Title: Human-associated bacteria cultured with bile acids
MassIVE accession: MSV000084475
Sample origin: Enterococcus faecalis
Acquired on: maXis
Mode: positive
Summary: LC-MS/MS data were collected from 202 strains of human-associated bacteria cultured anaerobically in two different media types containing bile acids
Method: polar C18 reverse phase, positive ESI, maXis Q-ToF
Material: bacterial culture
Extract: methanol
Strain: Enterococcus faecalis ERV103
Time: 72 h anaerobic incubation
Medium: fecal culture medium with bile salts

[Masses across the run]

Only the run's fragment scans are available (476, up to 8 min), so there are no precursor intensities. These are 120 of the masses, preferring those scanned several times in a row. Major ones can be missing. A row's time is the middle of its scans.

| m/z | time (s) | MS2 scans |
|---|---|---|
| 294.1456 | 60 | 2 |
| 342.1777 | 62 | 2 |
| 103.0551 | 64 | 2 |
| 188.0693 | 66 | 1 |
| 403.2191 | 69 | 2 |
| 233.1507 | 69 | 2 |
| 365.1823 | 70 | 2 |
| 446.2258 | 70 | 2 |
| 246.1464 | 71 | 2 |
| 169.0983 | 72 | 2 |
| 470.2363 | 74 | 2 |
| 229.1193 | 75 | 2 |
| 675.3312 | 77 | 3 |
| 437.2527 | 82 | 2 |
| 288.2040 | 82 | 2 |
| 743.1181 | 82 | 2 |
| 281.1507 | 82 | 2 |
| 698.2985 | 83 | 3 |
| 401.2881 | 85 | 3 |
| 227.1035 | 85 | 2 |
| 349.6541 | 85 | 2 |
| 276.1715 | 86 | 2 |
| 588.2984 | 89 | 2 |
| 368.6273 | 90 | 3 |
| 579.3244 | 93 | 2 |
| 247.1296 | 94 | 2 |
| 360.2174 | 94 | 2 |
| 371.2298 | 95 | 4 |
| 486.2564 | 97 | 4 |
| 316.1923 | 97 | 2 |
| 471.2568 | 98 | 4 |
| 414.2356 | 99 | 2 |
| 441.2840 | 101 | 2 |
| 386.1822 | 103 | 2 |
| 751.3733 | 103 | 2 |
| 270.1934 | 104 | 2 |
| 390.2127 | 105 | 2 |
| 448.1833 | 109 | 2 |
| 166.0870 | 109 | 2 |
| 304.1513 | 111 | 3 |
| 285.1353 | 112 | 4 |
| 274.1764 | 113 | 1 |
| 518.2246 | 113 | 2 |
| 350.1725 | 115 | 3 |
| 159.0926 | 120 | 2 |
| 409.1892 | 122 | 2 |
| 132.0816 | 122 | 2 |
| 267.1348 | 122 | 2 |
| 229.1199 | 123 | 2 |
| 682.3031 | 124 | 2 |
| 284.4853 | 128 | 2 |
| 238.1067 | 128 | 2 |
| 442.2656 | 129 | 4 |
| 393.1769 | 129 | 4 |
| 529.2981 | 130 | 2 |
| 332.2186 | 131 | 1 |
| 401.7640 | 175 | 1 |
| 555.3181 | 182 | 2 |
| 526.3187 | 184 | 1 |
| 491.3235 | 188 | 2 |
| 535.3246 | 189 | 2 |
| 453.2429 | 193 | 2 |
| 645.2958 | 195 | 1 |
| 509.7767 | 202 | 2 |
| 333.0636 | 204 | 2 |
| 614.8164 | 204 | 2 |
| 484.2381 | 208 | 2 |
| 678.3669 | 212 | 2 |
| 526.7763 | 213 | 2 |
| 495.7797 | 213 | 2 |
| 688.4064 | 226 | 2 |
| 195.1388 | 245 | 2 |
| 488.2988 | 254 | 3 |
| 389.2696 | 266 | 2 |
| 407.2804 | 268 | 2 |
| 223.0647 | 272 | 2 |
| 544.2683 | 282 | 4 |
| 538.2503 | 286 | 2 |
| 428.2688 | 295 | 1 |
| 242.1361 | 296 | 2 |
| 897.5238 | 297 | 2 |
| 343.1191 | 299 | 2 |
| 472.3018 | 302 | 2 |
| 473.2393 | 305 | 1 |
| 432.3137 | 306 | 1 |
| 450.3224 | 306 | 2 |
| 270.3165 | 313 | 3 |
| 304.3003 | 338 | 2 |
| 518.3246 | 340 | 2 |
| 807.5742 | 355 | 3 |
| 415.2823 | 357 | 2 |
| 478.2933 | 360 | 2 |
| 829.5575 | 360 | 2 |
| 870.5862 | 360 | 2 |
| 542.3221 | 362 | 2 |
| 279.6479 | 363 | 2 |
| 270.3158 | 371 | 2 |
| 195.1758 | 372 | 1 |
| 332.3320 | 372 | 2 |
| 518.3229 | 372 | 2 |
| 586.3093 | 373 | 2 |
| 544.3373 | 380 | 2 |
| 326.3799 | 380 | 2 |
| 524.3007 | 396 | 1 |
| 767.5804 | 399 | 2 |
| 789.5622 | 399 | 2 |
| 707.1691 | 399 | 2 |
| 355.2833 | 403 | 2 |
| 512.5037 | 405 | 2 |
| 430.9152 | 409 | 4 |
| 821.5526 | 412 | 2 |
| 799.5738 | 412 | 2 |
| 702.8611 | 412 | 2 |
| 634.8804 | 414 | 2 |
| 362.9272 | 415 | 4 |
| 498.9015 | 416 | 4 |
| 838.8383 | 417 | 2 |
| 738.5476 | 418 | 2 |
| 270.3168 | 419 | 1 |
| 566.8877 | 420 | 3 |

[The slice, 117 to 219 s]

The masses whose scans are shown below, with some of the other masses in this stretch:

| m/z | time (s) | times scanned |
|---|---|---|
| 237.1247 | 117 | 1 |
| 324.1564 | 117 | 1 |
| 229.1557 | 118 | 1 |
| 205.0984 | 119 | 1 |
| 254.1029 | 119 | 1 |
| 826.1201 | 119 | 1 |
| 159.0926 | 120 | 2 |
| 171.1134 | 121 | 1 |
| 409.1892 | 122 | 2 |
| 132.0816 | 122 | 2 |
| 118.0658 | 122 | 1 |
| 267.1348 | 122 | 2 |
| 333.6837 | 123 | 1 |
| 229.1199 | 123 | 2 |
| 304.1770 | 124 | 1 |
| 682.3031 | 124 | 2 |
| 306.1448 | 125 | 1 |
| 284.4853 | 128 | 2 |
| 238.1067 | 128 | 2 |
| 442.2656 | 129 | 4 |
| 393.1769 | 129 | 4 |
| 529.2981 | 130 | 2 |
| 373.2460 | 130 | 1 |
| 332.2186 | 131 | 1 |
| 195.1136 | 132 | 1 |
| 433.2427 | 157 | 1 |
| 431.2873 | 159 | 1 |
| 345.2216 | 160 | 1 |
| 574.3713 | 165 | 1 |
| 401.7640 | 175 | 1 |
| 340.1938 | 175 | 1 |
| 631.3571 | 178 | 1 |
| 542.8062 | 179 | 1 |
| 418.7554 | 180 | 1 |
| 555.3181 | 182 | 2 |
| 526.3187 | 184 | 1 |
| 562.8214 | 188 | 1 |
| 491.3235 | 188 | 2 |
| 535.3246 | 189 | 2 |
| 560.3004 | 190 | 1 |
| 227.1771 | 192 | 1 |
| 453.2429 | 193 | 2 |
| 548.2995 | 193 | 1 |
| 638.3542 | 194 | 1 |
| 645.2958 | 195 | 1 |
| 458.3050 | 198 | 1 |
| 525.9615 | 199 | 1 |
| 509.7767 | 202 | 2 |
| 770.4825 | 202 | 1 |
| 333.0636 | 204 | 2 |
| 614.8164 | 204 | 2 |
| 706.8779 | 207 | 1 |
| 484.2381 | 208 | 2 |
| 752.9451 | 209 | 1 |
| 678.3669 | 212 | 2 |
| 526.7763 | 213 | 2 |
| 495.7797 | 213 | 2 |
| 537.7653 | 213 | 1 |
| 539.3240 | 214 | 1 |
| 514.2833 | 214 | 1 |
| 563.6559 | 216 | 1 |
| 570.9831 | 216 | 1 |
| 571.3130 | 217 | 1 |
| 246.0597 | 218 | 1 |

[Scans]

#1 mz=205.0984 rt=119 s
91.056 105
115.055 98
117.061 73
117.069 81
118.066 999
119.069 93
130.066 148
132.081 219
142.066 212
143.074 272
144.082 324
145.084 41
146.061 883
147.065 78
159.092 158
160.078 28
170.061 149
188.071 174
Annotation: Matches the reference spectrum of Tryptophan. Formula C11H12N2O2, ion [M+H]+, structure NC(Cc1c[nH]c2ccccc12)C(=O)O.
Assigned peaks:
- 188.071 = C11H10NO2+ (NH3 lost)
- 170.061 = C11H8NO+ (H2O + NH3 lost)
- 159.092 = C10H11N2+ tryptophan immonium
- 146.061 = C9H8NO+ (C2H5NO lost)
- 144.082 = C10H10N+ (CH3NO2 lost)
- 143.074 = C10H9N+•
- 142.066 = C10H8N+ (CH5NO2 lost)
- 132.081 = C9H10N+ (C2H3NO2 lost)
- 130.066 = C9H8N+ indolylmethyl (quinolinium)
- 118.066 = C8H8N+ (C3H5NO2 lost)
- 115.055 = C9H7+ (C2H6N2O2 lost)
- 91.056 = C7H7+

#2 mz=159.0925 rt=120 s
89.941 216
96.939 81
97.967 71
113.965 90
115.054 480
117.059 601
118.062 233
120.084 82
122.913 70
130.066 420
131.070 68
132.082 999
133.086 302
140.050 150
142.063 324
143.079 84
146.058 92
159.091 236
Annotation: Ion C10H11N2+, likely [M+H]+ of C10H10N2; structure open. This scan alone may not settle the call.
Assigned peaks:
- 159.091 = C10H11N2+ precursor
- 132.082 = C9H10N+ (HCN lost)
- 130.066 = C9H8N+ (CH3N lost)
- 115.054 = C9H7+ (CH4N2 lost)
Ranked candidates for C10H10N2 [M+H]+:
- 1,2,3,4-tetrahydropyrrolo[2,3-b]indole, c1ccc2c3c([nH]c2c1)NCC3: 23%
- 4-(1H-pyridin-4-ylidene)-1H-pyridine, C1=CC(=C2C=CNC=C2)C=CN1: 6%
- 3-(aziridin-2-yl)-1H-indole, c1ccc2c(C3CN3)c[nH]c2c1: 4%
- 1,2,3,4-tetrahydropyrrolo[3,4-b]indole, c1ccc2c3c([nH]c2c1)CNC3: 4%
- 2-(1H-indol-3-yl)ethanimine, N=CCc1c[nH]c2ccccc12: 3%
- other: 60%

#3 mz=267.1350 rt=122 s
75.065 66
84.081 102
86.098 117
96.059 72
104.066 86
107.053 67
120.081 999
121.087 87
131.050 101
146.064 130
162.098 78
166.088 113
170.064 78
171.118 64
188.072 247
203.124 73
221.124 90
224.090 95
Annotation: Ion formula probably C13H19N2O4+.
Assigned peaks:
- 188.072 = C11H10NO2+
- 166.088 = C9H12NO2+
- 131.050 = C9H7O+
- 120.081 = C8H10N+
- 86.098 = C5H12N+
- 84.081 = C5H10N+
Ranked candidates for C13H18N2O4 [M+H]+:
- H-Thr-Phe-OH, CC(O)C(N)C(=O)NC(Cc1ccccc1)C(=O)O: 7%
- 2-(2-hydroxypropylcarbamoylamino)-3-phenylpropanoic acid, CC(O)CNC(=O)NC(Cc1ccccc1)C(=O)O: 3%
- other: 90%

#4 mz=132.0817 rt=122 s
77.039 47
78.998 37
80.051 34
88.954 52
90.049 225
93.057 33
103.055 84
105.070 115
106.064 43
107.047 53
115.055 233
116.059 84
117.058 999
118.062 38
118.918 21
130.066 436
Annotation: The ion is C9H10N+. Possibly formed in the source.
Assigned peaks:
- 117.058 = C8H7N+•
- 115.055 = C9H7+ (NH3 lost)
- 105.070 = C8H9+ (HCN lost)
- 103.055 = C8H7+ (CH3N lost)
- 77.039 = C6H5+ (C3H5N lost)

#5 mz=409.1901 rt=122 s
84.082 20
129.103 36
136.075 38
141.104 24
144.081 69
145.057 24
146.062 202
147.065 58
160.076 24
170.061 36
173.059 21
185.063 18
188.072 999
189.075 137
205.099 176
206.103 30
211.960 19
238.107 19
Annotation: Elutes with scan 1, and together they fit one molecule, C11H12N2O2, as [M+H]+ there and [2M+H]+ here. That would make the ion C22H25N4O4+.
Assigned peaks:
- 205.099 = C11H13N2O2+
- 188.072 = C11H10NO2+
- 144.081 = C10H10N+

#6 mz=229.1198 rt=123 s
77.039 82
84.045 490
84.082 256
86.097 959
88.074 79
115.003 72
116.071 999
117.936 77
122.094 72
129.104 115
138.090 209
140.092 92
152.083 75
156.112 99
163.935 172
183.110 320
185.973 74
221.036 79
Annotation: The ion is C10H17N2O4+. Likely class: Carboxylic acids and derivatives. This scan alone may not settle the call.
Assigned peaks:
- 116.071 = C5H10NO2+
- 115.003 = C4H3O4+
- 86.097 = C5H12N+
- 84.082 = C5H10N+
- 84.045 = C4H6NO+
- 77.039 = C6H5+

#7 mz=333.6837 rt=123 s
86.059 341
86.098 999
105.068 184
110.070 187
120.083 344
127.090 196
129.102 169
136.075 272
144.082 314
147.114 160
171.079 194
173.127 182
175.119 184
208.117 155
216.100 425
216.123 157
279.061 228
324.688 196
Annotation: Fragments with one fitting formula: 86.098 C5H12N+. Possible markers: 86.098 (leucine or isoleucine immonium).

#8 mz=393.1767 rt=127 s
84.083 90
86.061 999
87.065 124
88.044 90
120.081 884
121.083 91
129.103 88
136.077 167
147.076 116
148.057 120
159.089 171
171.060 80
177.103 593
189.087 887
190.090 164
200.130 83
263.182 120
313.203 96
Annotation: Ion formula probably C18H25N4O6+.
Assigned peaks:
- 200.130 = C10H18NO3+
- 189.087 = C7H13N2O4+
- 177.103 = C10H13N2O+
- 159.089 = C5H11N4O2+
- 136.077 = C8H10NO+
- 129.103 = C6H13N2O+
- 120.081 = C8H10N+
- 86.061 = C4H8NO+

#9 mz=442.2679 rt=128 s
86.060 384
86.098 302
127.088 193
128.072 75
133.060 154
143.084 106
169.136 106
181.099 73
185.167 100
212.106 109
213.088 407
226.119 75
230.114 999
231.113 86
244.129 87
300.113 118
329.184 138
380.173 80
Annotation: Ion C20H36N5O6+, likely [M+H]+ of C20H35N5O6; structure open. This scan alone may not settle the call.
Assigned peaks:
- 329.184 = C14H25N4O5+
- 244.129 = C10H18N3O4+
- 231.113 = C13H15N2O2+
- 230.114 = C9H16N3O4+
- 226.119 = C10H16N3O3+
- 213.088 = C9H13N2O4+
- 181.099 = C9H13N2O2+
- 128.072 = C6H10NO2+
- 127.088 = C6H11N2O+
- 86.098 = C5H12N+
- 86.060 = C4H8NO+

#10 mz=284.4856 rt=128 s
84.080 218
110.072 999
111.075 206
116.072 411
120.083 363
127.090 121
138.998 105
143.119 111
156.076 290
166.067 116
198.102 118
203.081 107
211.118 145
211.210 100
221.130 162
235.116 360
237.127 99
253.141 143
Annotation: Fragments with one fitting formula: 84.080 C5H10N+. Possible markers: 84.080 (lysine or pipecolate immonium).

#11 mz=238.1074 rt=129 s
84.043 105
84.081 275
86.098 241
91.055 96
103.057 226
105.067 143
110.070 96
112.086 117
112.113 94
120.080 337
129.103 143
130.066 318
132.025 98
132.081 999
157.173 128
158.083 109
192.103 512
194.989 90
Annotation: Ion C12H16NO4+, likely [M+H]+ of C12H15NO4; structure open.
Assigned peaks:
- 192.103 = C11H14NO2+ (CH2O2 lost)
- 158.083 = C7H12NO3+ (C5H4O lost)
- 132.081 = C9H10N+
- 130.066 = C9H8N+
- 120.080 = C8H10N+
- 91.055 = C7H7+
- 86.098 = C5H12N+
- 84.081 = C5H10N+
Ranked candidates for C12H15NO4 [M+H]+:
- 2-[(2-methoxyacetyl)amino]-3-phenylpropanoic acid, COCC(=O)NC(Cc1ccccc1)C(=O)O: 20%
- other: 80%

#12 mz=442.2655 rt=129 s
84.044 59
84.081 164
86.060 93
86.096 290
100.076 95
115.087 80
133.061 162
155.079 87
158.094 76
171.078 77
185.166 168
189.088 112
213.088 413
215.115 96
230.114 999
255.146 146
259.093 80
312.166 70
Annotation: Ion formula probably C20H36N5O6+.
Assigned peaks:
- 312.166 = C13H22N5O4+
- 255.146 = C11H19N4O3+
- 230.114 = C9H16N3O4+
- 215.115 = C8H15N4O3+
- 213.088 = C9H13N2O4+
- 189.088 = C7H13N2O4+
- 185.166 = C10H21N2O+
- 171.078 = C7H11N2O3+
- 158.094 = C6H12N3O2+
- 133.061 = C4H9N2O3+
- 115.087 = C5H11N2O+
- 100.076 = C5H10NO+
- 86.096 = C5H12N+
- 86.060 = C4H8NO+
- 84.081 = C5H10N+
- 84.044 = C4H6NO+

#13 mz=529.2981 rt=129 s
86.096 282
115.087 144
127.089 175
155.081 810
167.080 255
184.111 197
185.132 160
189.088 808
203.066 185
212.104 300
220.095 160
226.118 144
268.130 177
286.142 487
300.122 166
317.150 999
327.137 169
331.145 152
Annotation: Fragments with one fitting formula: 115.087 C5H11N2O+.

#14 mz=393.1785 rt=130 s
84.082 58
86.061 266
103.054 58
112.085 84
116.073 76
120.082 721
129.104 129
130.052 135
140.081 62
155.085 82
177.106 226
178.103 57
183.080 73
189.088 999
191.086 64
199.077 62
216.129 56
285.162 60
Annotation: Ion formula probably C18H25N4O6+. This scan alone may not settle the call.
Assigned peaks:
- 285.162 = C17H21N2O2+
- 199.077 = C13H11O2+
- 191.086 = C15H11+
- 189.088 = C7H13N2O4+
- 130.052 = C5H8NO3+
- 120.082 = C8H10N+
- 103.054 = C8H7+
- 86.061 = C4H8NO+
- 84.082 = C5H10N+

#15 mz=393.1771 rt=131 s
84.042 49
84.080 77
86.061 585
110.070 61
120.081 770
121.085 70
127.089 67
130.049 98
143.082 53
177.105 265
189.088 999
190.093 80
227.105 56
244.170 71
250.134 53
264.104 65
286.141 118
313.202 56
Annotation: Ion formula probably C18H25N4O6+.
Assigned peaks:
- 286.141 = C12H20N3O5+
- 264.104 = C17H14NO2+
- 250.134 = C16H16N3+
- 244.170 = C16H22NO+
- 227.105 = C10H15N2O4+
- 189.088 = C7H13N2O4+
- 177.105 = C10H13N2O+
- 143.082 = C6H11N2O2+
- 120.081 = C8H10N+
- 86.061 = C4H8NO+
- 84.080 = C5H10N+

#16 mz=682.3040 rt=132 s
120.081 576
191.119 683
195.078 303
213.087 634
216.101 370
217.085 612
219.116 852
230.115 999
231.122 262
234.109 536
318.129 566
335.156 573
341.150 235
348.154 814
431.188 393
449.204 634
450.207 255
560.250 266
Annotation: Fragments with one fitting formula: 120.081 C8H10N+. Possible markers: 120.081 (phenylalanine immonium).

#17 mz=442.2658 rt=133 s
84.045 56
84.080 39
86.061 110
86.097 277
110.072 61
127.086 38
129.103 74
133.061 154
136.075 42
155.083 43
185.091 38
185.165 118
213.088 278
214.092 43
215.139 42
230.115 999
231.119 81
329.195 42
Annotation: Ion C20H36N5O6+, likely [M+H]+ of C20H35N5O6; structure open.
Assigned peaks:
- 230.115 = C9H16N3O4+
- 213.088 = C9H13N2O4+
- 185.165 = C10H21N2O+
- 155.083 = C7H11N2O2+
- 133.061 = C4H9N2O3+
- 129.103 = C6H13N2O+
- 110.072 = C5H8N3+
- 86.097 = C5H12N+
- 86.061 = C4H8NO+
- 84.045 = C4H6NO+
Ranked candidates for C20H35N5O6 [M+H]+:
- CC(C)CC(N)C(=O)NC(C(=O)N1CCCC1C(=O)NC(CC(N)=O)C(=O)O)C(C)C (in silico): 9%
- CCC(C)C(N)C(=O)NC(C(=O)N1CCCC1C(=O)NC(CC(N)=O)C(=O)O)C(C)C (in silico): 6%
- other: 85%

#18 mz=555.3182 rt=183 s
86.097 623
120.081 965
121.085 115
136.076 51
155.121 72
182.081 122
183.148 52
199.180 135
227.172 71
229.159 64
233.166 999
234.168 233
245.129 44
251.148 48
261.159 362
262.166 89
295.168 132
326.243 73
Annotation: Ion C30H43N4O6+, likely [M+H]+ of C30H42N4O6; structure open.
Assigned peaks:
- 295.168 = C15H23N2O4+
- 262.166 = C12H24NO5+
- 245.129 = C14H17N2O2+
- 233.166 = C14H21N2O+
- 199.180 = C11H23N2O+
- 182.081 = C9H12NO3+
- 136.076 = C8H10NO+
- 120.081 = C8H10N+
- 86.097 = C5H12N+
Ranked candidates for C30H42N4O6 [M+H]+:
- CC(C)CC(NC(=O)C(N)Cc1ccccc1)C(=O)NC(CC(C)C)C(=O)NC(Cc1ccc(O)cc1)C(=O)O (in silico): 7%
- CCC(C)C(NC(=O)C(N)Cc1ccccc1)C(=O)NC(CC(C)C)C(=O)NC(Cc1ccc(O)cc1)C(=O)O (in silico): 4%
- other: 89%

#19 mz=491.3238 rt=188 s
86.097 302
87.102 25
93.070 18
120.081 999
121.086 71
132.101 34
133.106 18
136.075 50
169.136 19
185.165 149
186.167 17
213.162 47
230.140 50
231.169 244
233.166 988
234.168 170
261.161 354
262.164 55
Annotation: Tentatively CCC(C)C(NC(=O)C(NC(=O)C(CC(C)C)NC(=O)C(N)Cc1ccccc1)C(C)C)C(=O)O or a related isomer (C26H42N4O5, [M+H]+).
Assigned peaks:
- 261.161 = C15H21N2O2+
- 233.166 = C14H21N2O+
- 230.140 = C11H20NO4+
- 213.162 = C11H21N2O2+
- 185.165 = C10H21N2O+
- 120.081 = C8H10N+
- 86.097 = C5H12N+
Ranked candidates for C26H42N4O5 [M+H]+:
- CCC(C)C(NC(=O)C(NC(=O)C(CC(C)C)NC(=O)C(N)Cc1ccccc1)C(C)C)C(=O)O: 13%
- other: 87%

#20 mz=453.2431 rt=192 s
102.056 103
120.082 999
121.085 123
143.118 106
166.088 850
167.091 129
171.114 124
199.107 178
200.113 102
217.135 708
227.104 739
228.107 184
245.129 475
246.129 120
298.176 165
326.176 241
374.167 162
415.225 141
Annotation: Fragments with one fitting formula: 120.082 C8H10N+, 102.056 C4H8NO2+. Possible markers: 120.082 (phenylalanine immonium).

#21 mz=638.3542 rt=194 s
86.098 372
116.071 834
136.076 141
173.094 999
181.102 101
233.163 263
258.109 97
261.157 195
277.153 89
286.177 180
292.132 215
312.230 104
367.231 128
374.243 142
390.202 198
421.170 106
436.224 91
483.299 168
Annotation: Fragments with one fitting formula: 116.071 C5H10NO2+, 86.098 C5H12N+. Possible markers: 86.098 (leucine or isoleucine immonium).

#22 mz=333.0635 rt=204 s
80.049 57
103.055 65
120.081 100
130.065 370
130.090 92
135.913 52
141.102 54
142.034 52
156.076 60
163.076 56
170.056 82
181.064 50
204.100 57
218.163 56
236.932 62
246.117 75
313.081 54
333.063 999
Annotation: Likely Sulfadimethoxine, COc1cc(NS(=O)(=O)c2ccc(N)cc2)nc(OC)n1 or a close isomer (C12H14N4O4S, [M+Na]+). Another ion of the same compound would help confirm this.
Assigned peaks:
- 333.063 = C12H14N4NaO4S+ precursor
- 163.076 = C10H11O2+
- 142.034 = C6H8NOS+
- 130.065 = C9H8N+
- 120.081 = C8H10N+
- 103.055 = C8H7+
- 80.049 = C5H6N+

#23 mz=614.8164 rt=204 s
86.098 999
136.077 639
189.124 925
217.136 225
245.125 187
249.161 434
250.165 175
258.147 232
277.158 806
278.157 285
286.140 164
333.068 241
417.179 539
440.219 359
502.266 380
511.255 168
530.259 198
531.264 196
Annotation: Fragments with one fitting formula: 136.077 C8H10NO+, 86.098 C5H12N+. Possible markers: 136.077 (tyrosine immonium), 86.098 (leucine or isoleucine immonium).

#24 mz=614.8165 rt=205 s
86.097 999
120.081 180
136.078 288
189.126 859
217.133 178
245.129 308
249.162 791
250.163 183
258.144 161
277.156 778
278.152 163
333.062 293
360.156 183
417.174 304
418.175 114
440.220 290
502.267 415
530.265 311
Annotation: Fragments with one fitting formula: 136.078 C8H10NO+, 86.097 C5H12N+. Possible markers: 136.078 (tyrosine immonium), 86.097 (leucine or isoleucine immonium).

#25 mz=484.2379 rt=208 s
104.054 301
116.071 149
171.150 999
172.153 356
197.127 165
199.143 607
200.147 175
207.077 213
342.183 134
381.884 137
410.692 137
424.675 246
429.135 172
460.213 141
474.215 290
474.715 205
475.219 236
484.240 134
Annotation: Fragments with one fitting formula: 116.071 C5H10NO2+.

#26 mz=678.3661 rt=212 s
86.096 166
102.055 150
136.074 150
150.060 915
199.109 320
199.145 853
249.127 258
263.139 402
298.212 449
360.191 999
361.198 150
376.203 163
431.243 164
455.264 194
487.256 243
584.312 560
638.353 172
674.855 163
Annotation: Fragments with one fitting formula: 102.055 C4H8NO2+, 86.096 C5H12N+. Possible markers: 86.096 (leucine or isoleucine immonium).

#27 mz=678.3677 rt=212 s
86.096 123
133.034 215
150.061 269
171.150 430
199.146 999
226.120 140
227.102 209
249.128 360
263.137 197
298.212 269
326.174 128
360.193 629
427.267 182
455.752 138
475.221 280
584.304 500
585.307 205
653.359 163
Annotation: Best formula C38H44FN9O2 as [M+H]+; not identified further.
Assigned peaks:
- 653.359 = C36H44FN9O2+•
- 199.146 = C10H19N2O2+
- 171.150 = C9H19N2O+
- 150.061 = C8H7FN2+•
- 133.034 = C8H4FN+•
- 86.096 = C5H12N+

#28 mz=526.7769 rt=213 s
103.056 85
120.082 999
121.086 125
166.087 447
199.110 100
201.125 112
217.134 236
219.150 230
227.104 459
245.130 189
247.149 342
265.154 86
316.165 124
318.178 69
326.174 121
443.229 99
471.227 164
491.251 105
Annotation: Fragments with one fitting formula: 120.082 C8H10N+, 103.056 C8H7+. Possible markers: 120.082 (phenylalanine immonium).

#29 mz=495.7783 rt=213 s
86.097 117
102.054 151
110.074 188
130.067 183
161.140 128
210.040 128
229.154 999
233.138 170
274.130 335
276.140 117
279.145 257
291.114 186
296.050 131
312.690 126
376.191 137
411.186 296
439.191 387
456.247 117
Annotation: Fragments with one fitting formula: 161.140 C6H17N4O+, 130.067 C9H8N+, 86.097 C5H12N+. Possible markers: 130.067 (indole methylene).

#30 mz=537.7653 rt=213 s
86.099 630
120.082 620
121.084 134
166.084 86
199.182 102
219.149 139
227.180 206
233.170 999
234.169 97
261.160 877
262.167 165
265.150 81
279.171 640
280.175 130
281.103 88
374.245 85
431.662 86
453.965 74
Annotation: Fragments with one fitting formula: 120.082 C8H10N+. Possible markers: 120.082 (phenylalanine immonium).

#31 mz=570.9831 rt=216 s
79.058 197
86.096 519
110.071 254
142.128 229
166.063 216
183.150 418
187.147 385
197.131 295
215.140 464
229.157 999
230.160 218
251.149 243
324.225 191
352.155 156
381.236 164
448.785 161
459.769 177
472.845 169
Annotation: Fragments with one fitting formula: 110.071 C5H8N3+, 86.096 C5H12N+. Possible markers: 110.071 (histidine immonium), 86.096 (leucine or isoleucine immonium).

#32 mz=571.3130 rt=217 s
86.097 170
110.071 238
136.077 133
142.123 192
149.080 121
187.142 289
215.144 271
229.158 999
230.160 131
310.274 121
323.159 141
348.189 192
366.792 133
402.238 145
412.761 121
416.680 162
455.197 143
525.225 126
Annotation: Fragments with one fitting formula: 136.077 C8H10NO+, 86.097 C5H12N+. Possible markers: 86.097 (leucine or isoleucine immonium).

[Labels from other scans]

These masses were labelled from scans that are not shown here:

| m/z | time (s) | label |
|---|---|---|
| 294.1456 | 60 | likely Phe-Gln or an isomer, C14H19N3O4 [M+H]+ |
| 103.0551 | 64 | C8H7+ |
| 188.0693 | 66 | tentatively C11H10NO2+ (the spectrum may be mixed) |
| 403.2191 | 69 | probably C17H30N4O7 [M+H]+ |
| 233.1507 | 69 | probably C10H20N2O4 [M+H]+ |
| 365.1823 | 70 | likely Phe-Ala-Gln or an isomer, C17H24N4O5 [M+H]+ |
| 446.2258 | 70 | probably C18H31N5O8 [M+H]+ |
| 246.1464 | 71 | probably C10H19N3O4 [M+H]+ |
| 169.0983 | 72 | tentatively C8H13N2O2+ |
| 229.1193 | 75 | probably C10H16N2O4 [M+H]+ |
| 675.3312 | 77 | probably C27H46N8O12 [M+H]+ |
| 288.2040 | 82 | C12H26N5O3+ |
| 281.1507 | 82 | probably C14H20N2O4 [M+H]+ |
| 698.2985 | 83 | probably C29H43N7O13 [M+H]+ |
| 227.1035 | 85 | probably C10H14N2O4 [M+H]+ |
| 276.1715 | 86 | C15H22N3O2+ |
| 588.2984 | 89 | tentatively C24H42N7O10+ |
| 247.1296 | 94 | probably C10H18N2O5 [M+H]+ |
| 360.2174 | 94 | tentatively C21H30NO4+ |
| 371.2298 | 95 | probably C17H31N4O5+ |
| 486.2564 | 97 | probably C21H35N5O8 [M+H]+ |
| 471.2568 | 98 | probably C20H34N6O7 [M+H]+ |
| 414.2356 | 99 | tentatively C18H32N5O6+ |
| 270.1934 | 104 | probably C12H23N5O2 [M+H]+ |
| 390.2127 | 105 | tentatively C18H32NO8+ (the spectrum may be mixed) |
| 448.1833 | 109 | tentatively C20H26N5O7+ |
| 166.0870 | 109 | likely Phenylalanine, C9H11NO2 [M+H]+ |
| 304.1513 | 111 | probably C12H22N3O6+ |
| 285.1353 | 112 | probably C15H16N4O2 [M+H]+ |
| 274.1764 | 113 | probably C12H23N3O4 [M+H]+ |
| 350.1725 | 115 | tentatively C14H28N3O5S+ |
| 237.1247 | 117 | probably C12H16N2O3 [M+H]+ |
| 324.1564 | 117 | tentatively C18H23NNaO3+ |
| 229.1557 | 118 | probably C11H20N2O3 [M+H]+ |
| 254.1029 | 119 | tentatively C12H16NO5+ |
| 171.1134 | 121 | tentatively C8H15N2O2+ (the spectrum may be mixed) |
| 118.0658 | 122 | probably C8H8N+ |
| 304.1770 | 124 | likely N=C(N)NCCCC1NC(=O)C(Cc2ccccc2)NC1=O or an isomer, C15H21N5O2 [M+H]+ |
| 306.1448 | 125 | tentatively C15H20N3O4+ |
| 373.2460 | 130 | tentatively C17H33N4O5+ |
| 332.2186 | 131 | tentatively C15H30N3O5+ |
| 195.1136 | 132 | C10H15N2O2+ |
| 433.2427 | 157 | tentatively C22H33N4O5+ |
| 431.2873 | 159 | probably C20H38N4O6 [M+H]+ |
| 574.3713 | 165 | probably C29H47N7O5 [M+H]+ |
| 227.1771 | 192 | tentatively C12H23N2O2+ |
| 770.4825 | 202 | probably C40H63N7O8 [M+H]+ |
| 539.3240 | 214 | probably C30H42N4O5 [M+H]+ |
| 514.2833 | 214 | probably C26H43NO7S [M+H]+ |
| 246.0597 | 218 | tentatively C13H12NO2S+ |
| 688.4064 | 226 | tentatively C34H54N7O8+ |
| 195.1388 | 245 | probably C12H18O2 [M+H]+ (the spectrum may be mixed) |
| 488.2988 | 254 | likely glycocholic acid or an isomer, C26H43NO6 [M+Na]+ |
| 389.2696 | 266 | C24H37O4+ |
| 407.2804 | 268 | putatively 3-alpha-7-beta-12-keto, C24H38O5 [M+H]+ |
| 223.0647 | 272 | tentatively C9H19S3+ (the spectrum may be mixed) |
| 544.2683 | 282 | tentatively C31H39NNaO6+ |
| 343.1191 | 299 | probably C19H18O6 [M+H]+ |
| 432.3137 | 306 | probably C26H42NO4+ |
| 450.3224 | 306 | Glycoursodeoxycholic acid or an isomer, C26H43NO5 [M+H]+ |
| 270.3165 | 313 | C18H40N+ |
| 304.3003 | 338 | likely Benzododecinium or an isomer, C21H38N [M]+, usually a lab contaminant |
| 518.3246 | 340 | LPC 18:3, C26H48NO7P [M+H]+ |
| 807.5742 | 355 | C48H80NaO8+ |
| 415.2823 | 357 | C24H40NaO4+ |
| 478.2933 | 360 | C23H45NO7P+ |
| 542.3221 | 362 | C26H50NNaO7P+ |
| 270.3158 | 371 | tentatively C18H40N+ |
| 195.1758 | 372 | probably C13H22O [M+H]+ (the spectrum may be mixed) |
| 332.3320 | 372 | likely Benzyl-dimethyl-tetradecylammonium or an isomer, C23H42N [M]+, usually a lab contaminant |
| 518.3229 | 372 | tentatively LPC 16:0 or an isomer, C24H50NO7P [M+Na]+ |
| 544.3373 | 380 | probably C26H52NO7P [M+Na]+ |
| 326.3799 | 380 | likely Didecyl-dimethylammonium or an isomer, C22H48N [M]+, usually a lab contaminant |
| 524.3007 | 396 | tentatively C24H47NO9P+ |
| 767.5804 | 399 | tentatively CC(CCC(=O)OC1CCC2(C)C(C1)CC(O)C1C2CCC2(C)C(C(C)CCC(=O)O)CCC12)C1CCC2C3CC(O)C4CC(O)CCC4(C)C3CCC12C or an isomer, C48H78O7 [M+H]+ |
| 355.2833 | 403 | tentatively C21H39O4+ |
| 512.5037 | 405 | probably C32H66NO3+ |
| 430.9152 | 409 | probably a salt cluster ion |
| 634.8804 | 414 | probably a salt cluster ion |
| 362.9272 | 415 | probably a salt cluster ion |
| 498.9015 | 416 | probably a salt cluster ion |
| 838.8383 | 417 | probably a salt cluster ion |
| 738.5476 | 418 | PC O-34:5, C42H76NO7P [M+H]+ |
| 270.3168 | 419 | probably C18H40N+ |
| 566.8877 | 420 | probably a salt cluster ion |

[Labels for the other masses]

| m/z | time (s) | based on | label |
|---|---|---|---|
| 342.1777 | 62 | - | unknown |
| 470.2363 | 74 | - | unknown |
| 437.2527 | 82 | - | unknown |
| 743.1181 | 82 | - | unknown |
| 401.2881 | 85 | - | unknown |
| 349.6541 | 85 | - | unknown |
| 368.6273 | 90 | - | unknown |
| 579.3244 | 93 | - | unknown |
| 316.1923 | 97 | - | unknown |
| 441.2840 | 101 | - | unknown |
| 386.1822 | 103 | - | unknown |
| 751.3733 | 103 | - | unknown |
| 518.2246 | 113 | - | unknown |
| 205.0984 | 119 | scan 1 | putatively Tryptophan, C11H12N2O2 [M+H]+ |
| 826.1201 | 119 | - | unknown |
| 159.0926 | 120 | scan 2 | probably C10H10N2 [M+H]+ |
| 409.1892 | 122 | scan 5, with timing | probably [2M+H]+ of the molecule that gives 205.0984 (putatively Tryptophan) |
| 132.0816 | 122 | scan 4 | C9H10N+ |
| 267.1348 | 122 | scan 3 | tentatively C13H19N2O4+ |
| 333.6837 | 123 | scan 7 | unknown |
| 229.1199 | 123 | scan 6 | probably C10H17N2O4+ |
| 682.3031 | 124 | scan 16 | unknown |
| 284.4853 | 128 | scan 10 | unknown |
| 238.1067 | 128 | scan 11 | probably C12H15NO4 [M+H]+ |
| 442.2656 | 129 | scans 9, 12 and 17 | probably C20H35N5O6 [M+H]+ |
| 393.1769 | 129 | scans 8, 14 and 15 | tentatively C18H25N4O6+ |
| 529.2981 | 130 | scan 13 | unknown |
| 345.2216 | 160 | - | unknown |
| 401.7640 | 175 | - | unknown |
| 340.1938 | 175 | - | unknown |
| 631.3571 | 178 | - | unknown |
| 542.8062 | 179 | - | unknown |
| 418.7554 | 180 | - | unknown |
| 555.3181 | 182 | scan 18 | probably C30H42N4O6 [M+H]+ |
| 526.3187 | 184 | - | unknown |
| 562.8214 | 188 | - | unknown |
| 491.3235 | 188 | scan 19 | tentatively CCC(C)C(NC(=O)C(NC(=O)C(CC(C)C)NC(=O)C(N)Cc1ccccc1)C(C)C)C(=O)O or an isomer, C26H42N4O5 [M+H]+ |
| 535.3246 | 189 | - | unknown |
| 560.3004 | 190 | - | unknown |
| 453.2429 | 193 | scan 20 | unknown |
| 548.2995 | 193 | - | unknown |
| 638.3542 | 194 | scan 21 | unknown |
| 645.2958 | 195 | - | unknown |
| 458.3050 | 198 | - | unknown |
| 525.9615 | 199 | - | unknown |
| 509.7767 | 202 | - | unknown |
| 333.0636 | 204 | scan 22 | likely Sulfadimethoxine or an isomer, C12H14N4O4S [M+Na]+, often an added standard |
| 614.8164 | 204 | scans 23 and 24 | unknown |
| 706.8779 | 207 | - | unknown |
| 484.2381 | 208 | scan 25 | unknown |
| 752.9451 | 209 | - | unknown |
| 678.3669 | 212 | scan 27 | probably C38H44FN9O2 [M+H]+ |
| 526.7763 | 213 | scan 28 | unknown |
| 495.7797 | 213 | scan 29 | unknown |
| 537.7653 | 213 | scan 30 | unknown |
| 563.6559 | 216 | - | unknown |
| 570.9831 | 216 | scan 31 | unknown |
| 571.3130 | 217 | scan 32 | unknown |
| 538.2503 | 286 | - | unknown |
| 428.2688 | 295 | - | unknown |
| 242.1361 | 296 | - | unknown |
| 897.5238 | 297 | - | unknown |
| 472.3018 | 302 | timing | probably [M+Na]+ of the molecule that gives 450.3224 (Glycoursodeoxycholic acid or an isomer) |
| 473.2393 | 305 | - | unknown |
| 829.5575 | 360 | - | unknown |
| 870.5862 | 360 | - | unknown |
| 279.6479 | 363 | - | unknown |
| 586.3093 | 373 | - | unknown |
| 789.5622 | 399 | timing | probably [M+Na]+ of the molecule that gives 767.5804 (C48H78O7) |
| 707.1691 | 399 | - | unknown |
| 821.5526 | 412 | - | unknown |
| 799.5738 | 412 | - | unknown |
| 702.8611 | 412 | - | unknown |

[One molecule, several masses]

- At 119 s, 2 masses probably come from one molecule, putatively Tryptophan (C11H12N2O2): 205.0984 [M+H]+ and 409.1892 [2M+H]+.
- At 306 s, 2 masses probably come from one molecule, Glycoursodeoxycholic acid or an isomer (C26H43NO5): 450.3224 [M+H]+ and 472.3018 [M+Na]+.
- At 399 s, 2 masses probably come from one molecule, tentatively CC(CCC(=O)OC1CCC2(C)C(C1)CC(O)C1C2CCC2(C)C(C(C)CCC(=O)O)CCC12)C1CCC2C3CC(O)C4CC(O)CCC4(C)C3CCC12C or an isomer (C48H78O7): 767.5804 [M+H]+ and 789.5622 [M+Na]+.